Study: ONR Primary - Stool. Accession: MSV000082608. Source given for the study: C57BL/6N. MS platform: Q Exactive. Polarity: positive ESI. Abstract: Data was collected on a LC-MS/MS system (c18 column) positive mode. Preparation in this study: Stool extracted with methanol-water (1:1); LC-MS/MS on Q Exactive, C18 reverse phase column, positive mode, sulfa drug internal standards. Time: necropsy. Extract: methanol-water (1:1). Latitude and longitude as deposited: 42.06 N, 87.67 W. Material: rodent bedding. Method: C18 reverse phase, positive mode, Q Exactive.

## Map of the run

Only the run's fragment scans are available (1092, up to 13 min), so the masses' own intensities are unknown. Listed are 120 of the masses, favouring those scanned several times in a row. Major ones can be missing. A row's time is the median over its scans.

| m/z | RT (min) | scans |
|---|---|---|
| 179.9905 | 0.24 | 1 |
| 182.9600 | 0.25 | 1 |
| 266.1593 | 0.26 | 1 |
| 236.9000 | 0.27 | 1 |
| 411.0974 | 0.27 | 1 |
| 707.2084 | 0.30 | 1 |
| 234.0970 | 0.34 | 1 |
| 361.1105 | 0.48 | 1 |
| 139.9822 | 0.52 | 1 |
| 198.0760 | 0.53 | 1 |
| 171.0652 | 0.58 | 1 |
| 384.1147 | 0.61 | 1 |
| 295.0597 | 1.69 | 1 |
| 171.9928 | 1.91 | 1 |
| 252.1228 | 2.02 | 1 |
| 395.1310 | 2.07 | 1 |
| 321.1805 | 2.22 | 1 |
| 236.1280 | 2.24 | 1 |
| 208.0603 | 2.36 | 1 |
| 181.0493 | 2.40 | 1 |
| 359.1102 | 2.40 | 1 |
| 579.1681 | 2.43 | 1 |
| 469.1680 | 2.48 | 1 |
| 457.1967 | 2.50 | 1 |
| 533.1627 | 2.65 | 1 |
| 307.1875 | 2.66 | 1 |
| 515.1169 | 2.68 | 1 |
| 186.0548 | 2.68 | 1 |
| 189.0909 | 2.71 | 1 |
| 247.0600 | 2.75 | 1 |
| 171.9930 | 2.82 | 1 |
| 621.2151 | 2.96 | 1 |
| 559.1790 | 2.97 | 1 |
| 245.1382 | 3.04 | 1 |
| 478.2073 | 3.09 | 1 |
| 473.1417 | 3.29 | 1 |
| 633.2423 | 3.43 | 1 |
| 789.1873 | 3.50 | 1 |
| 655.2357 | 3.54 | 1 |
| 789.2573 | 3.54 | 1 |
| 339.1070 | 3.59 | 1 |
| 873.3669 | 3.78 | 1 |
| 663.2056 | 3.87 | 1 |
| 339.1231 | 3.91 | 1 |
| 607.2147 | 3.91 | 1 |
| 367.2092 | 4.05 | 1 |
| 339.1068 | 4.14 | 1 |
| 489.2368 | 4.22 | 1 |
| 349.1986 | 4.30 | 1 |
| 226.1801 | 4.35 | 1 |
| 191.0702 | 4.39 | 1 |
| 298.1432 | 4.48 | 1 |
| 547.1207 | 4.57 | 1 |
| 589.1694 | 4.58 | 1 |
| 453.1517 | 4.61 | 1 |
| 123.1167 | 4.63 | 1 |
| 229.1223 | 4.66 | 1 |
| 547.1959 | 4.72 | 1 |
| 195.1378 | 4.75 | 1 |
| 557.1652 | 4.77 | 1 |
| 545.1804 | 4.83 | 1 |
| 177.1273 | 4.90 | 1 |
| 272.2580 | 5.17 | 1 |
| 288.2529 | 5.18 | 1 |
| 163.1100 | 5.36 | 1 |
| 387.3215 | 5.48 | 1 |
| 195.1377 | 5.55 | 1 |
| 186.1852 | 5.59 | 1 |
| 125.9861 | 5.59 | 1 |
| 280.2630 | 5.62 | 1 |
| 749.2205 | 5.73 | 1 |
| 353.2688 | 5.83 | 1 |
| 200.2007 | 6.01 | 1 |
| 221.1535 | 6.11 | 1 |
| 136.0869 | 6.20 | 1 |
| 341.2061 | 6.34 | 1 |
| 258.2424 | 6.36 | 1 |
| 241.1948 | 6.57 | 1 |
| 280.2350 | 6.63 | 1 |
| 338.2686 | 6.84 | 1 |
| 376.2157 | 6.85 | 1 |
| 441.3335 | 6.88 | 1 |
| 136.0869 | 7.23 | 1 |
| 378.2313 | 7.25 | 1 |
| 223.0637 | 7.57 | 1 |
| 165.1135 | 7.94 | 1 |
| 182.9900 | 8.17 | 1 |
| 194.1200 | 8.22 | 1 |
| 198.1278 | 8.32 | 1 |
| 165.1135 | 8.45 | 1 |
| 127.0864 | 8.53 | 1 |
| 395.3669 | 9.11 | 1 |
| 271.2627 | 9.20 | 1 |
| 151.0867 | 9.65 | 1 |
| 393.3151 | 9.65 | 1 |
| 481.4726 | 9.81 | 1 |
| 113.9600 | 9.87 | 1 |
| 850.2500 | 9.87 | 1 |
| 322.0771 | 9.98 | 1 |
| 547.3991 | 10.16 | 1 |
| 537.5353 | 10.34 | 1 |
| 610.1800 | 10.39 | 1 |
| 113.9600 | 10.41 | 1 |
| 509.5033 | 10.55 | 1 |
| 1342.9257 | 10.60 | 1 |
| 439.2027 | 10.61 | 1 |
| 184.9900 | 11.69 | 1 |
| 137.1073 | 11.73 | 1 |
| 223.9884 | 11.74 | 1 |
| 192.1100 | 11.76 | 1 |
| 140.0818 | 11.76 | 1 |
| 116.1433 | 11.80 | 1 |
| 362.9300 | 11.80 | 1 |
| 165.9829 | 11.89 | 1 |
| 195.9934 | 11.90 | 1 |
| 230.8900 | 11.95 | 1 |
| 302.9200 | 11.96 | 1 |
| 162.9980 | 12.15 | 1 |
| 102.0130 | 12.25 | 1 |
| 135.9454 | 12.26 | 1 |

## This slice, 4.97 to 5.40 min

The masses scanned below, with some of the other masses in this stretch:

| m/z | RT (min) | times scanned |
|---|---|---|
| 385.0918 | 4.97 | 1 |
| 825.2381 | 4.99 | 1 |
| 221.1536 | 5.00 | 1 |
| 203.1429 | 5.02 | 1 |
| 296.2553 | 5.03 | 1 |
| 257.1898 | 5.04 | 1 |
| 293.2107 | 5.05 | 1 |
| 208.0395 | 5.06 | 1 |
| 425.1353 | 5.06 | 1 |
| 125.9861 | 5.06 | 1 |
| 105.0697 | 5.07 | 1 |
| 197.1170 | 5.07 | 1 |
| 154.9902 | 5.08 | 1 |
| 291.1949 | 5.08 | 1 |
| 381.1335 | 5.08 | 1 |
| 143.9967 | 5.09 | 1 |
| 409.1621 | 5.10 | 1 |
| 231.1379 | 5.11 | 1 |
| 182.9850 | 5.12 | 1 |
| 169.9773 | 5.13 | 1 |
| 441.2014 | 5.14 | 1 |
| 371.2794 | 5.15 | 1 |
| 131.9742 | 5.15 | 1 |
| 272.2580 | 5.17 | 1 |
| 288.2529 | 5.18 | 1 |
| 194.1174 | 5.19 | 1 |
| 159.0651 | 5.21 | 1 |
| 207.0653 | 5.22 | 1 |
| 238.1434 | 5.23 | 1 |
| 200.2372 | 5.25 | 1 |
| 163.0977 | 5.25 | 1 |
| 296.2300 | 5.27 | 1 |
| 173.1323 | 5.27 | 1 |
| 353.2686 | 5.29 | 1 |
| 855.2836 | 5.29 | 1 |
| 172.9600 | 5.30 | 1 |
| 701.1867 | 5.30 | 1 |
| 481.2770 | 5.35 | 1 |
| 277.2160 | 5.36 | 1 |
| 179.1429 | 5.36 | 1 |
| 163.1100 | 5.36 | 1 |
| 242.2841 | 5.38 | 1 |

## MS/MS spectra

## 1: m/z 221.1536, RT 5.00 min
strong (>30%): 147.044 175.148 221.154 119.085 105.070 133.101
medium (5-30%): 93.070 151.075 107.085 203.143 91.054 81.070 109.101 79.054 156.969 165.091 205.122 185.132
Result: Ion formula C14H21O2+; adduct and structure open.
Fragment ions:
  221.154 C14H21O2+ (precursor)
  205.122 C13H17O2+
  203.143 C14H19O+
  185.132 C14H17+
  175.148 C13H19+
  165.091 C10H13O2+
  151.075 C9H11O2+
  133.101 C10H13+
  119.085 C9H11+
  109.101 C8H13+
  107.085 C8H11+
  105.070 C8H9+
  93.070 C7H9+
  91.054 C7H7+
  81.070 C6H9+
  79.054 C6H7+

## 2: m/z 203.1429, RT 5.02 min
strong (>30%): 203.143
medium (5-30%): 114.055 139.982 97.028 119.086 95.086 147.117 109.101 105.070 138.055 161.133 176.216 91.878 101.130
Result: Ion formula C14H19O+; adduct and structure open. This scan alone may not settle the call.

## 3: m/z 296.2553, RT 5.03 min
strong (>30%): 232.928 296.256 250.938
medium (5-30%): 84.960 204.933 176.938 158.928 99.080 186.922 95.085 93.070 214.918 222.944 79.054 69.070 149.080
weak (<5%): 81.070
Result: Reads as inorganic or metal-containing ion.

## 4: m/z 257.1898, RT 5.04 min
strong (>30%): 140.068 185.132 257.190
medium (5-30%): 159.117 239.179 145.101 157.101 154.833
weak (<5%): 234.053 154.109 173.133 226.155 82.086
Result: Ion formula probably C18H25O+.

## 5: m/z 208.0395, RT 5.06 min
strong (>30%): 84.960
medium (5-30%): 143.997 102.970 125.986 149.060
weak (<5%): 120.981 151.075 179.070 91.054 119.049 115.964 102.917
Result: Probably not a sample metabolite as such: calcium adduct ion, CaC7H10N3O2+.

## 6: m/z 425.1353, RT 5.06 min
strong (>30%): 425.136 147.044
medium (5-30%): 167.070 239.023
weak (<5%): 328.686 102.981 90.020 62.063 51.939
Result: Ion formula probably C22H26KO6+. This ion alone may not settle the call.
Fragment ions:
  425.136 C22H26KO6+ (precursor)
  167.070 C9H11O3+
  147.044 C9H7O2+

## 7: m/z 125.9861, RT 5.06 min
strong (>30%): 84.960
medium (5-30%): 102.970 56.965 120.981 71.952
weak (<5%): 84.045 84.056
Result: Probably not a sample metabolite as such: calcium adduct ion, CaC3H4NO2+.

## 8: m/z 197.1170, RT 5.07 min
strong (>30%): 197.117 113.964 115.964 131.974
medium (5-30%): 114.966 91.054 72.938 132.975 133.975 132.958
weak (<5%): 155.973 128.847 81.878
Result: Ion formula C11H17O3+; adduct and structure open. This scan alone may not settle the call. Much of the strong signal is not assigned to this ion.

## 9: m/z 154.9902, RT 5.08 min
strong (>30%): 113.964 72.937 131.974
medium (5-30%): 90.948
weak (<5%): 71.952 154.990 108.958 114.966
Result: Reads as inorganic or metal-containing ion.

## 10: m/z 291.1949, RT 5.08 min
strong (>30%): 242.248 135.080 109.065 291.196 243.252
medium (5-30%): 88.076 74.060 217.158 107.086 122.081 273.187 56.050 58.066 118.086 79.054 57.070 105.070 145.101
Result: Ion formula probably C18H27O3+.
Fragment ions:
  291.196 C18H27O3+ (precursor)
  217.158 C15H21O+
  145.101 C11H13+
  135.080 C9H11O+
  109.065 C7H9O+
  107.086 C8H11+
  105.070 C8H9+
  79.054 C6H7+
  57.070 C4H9+

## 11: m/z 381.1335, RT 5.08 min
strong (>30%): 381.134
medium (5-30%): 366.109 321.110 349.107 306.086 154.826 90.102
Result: Ion formula probably C22H21O6+.

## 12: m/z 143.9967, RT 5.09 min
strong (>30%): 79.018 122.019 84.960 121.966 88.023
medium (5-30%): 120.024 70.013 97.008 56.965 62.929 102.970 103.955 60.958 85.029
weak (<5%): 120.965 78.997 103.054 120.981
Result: Small ions: 79.018 C5H3O+.

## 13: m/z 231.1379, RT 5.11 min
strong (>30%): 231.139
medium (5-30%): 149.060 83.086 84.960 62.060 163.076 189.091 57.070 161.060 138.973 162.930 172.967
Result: Likely formula C15H18O2 ([M+H]+, ion C15H19O2+).
Fragment ions:
  231.139 C15H19O2+ (precursor)
  189.091 C12H13O2+
  163.076 C10H11O2+
  161.060 C10H9O2+
  149.060 C9H9O2+
  83.086 C6H11+
  57.070 C4H9+
Chance of each structure for C15H18O2 [M+H]+:
  Cyclohexyl cinnamate, O=C(C=Cc1ccccc1)OC1CCCCC1: 0.28
  6-cyclohexyl-3-methyl-3H-1-benzofuran-2-one, CC1C(=O)Oc2cc(C3CCCCC3)ccc21: 0.07
  not listed: 0.65

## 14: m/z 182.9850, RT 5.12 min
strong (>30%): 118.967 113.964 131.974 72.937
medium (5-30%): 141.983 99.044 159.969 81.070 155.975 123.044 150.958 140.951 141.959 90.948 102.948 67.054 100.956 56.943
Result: Reads as inorganic or metal-containing ion.

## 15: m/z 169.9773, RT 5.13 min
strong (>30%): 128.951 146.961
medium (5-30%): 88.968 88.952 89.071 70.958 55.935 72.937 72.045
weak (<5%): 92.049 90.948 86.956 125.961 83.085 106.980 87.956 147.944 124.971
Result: Reads as inorganic or metal-containing ion.

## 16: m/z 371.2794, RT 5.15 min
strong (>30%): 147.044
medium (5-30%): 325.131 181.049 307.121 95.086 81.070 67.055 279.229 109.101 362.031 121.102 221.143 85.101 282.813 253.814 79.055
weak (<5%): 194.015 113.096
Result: Ion formula C21H39O5+; adduct and structure open. This scan alone may not settle the call.
Fragment ions:
  147.044 C9H7O2+
  121.102 C9H13+
  113.096 C7H13O+
  109.101 C8H13+
  95.086 C7H11+
  85.101 C6H13+
  81.070 C6H9+
  79.055 C6H7+
  67.055 C5H7+

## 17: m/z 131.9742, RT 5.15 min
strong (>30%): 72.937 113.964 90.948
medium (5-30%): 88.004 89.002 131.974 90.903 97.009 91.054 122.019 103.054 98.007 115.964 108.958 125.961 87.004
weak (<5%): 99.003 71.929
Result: Probably not a sample metabolite as such: iron adduct ion, FeC2H6NO2+.

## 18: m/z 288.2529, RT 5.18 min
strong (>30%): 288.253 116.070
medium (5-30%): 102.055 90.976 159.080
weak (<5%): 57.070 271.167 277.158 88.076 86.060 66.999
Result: [M+H]+ of C16H33NO3; probably 2-(dodecylamino)-3-hydroxybutanoic acid, CCCCCCCCCCCCNC(C(=O)O)C(C)O or a near isomer. Class: Carboxylic acids and derivatives.
Fragment ions:
  288.253 C16H34NO3+ (precursor)
  116.070 C5H10NO2+
  102.055 C4H8NO2+
  88.076 C4H10NO+
  86.060 C4H8NO+
  57.070 C4H9+
Chance of each structure for C16H33NO3 [M+H]+:
  2-(dodecylamino)-3-hydroxybutanoic acid, CCCCCCCCCCCCNC(C(=O)O)C(C)O: 0.35
  3-[2-hydroxydodecyl(methyl)amino]propanoic acid, CCCCCCCCCCC(O)CN(C)CCC(=O)O: 0.06
  not listed: 0.59

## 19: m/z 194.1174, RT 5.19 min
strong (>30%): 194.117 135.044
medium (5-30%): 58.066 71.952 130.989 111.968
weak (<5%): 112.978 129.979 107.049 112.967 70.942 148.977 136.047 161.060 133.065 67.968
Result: Likely formula C11H16NO2 ([M]+, ion C11H16NO2+).
Fragment ions:
  194.117 C11H16NO2+ (precursor)
  135.044 C8H7O2+
  107.049 C7H7O+
  58.066 C3H8N+
Chance of each structure for C11H16NO2 [M]+:
  (4-carboxyphenyl)methyl-trimethylazanium, C[N+](C)(C)Cc1ccc(C(=O)O)cc1: 0.48
  (3-carboxyphenyl)methyl-trimethylazanium, C[N+](C)(C)Cc1cccc(C(=O)O)c1: 0.03
  not listed: 0.49

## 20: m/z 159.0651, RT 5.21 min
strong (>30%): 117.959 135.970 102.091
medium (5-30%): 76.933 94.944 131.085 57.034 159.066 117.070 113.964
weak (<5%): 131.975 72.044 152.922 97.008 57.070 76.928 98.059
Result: Reads as inorganic or metal-containing ion. This scan alone may not settle the call.

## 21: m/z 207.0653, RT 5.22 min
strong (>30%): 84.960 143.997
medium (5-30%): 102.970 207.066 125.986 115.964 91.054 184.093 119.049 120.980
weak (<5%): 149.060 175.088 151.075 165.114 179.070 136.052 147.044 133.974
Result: Ion formula probably C11H11O4+. Much of the strong signal is not assigned to this ion.

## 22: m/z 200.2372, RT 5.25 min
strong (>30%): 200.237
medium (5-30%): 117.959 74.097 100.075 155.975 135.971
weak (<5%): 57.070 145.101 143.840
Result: Ion formula probably C13H30N+.

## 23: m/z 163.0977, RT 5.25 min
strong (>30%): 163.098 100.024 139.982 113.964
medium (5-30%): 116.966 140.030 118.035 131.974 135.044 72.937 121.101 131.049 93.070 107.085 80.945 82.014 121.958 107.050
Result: Ion formula probably C8H11N4+. This spectrum alone may not be enough to confirm it. Much of the strong signal is not assigned to this ion.

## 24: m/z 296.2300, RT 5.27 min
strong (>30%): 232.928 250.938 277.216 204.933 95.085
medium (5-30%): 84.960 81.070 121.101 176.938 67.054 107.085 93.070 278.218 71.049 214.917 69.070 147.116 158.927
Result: Ion formula C18H31O3+; adduct and structure open. What was isolated is the M+1 isotope of that ion.

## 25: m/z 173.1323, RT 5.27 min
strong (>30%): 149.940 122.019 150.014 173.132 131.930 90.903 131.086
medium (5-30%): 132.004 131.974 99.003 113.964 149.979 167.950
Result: Ion formula probably C13H17+. Much of the strong signal is not assigned to this ion.

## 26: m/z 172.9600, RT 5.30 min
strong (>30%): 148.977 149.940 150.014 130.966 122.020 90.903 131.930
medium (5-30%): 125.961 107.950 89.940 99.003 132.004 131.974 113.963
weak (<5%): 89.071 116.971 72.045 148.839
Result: Reads as inorganic or metal-containing ion.

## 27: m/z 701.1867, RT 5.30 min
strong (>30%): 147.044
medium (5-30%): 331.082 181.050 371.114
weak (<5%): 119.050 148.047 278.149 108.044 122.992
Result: Ion formula probably C37H33O14+. This scan alone may not settle the call.
Fragment ions:
  331.082 C17H15O7+
  181.050 C9H9O4+
  147.044 C9H7O2+
  119.050 C8H7O+

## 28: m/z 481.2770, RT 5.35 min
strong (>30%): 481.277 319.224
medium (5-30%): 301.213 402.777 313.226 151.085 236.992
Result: Likely formula C24H42O8 ([M+Na]+, ion C24H42NaO8+). This scan alone may not settle the call.
Fragment ions:
  481.277 C24H42NaO8+ (precursor)
  319.224 C18H32NaO3+
  301.213 C18H30NaO2+

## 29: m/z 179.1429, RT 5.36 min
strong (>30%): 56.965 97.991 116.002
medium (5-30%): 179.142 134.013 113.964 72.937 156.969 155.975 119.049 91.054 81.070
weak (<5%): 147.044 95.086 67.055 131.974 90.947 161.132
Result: Ion formula C12H19O+; adduct and structure open. This scan alone may not settle the call. Much of the strong signal is not assigned to this ion.

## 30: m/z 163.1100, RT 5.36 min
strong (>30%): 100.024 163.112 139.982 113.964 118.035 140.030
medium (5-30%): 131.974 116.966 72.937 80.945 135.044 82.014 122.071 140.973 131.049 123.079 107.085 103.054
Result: Ion formula probably C9H16NaO+. This ion alone may not settle the call. Much of the strong signal is not assigned to this ion.

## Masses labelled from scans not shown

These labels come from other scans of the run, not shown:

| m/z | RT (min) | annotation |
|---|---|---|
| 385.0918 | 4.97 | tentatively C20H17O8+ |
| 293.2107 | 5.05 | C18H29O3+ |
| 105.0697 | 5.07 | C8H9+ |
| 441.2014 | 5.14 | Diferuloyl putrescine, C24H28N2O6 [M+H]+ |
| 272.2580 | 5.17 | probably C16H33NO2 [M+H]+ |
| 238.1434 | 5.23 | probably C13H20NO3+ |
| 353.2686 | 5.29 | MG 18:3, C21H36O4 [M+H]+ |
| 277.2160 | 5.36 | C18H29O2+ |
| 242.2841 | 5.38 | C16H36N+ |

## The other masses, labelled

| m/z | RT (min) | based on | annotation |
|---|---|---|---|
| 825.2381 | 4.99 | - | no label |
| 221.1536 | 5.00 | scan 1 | C14H21O2+ |
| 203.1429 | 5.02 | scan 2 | probably C14H19O+ |
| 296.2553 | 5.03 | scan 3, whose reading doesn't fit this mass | no label |
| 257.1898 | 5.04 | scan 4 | tentatively C18H25O+ |
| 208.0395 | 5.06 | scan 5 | probably a calcium adduct ion |
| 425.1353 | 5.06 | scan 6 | tentatively C22H26KO6+ |
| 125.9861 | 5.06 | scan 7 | probably a calcium adduct ion |
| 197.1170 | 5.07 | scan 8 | probably C11H17O3+ (the spectrum may be mixed) |
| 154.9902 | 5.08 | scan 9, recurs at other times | probably an inorganic or metal-containing ion (perhaps background, or a peak's tail) |
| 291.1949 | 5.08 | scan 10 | tentatively C18H27O3+ |
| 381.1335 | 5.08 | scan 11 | tentatively C22H21O6+ |
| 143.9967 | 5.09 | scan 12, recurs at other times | no label (perhaps background, or a peak's tail) |
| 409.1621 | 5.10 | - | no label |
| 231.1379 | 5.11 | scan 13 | probably C15H18O2 [M+H]+ |
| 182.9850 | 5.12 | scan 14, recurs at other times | probably an inorganic or metal-containing ion (perhaps background, or a peak's tail) |
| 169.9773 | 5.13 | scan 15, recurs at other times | probably an inorganic or metal-containing ion (perhaps background, or a peak's tail) |
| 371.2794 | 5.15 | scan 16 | probably C21H39O5+ |
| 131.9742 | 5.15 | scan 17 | probably an iron adduct ion |
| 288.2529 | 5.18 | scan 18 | likely 2-(dodecylamino)-3-hydroxybutanoic acid or an isomer, C16H33NO3 [M+H]+ |
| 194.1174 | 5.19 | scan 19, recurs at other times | probably C11H16NO2 [M]+ (perhaps background, or a peak's tail) |
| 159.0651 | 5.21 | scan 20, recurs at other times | probably an inorganic or metal-containing ion (perhaps background, or a peak's tail) |
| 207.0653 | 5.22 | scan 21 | tentatively C11H11O4+ (the spectrum may be mixed) |
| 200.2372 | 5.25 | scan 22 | tentatively C13H30N+ |
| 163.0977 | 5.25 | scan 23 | tentatively C8H11N4+ (the spectrum may be mixed) |
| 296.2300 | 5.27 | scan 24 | perhaps an isotope peak of C18H31O3+ |
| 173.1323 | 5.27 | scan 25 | tentatively C13H17+ (the spectrum may be mixed) |
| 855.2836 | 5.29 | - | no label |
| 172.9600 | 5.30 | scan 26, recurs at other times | probably an inorganic or metal-containing ion (perhaps background, or a peak's tail) |
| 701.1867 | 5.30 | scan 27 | tentatively C37H33O14+ |
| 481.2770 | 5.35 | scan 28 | probably C24H42O8 [M+Na]+ |
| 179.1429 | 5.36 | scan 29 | probably C12H19O+ (the spectrum may be mixed) |
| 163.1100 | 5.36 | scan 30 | tentatively C9H16NaO+ (the spectrum may be mixed) |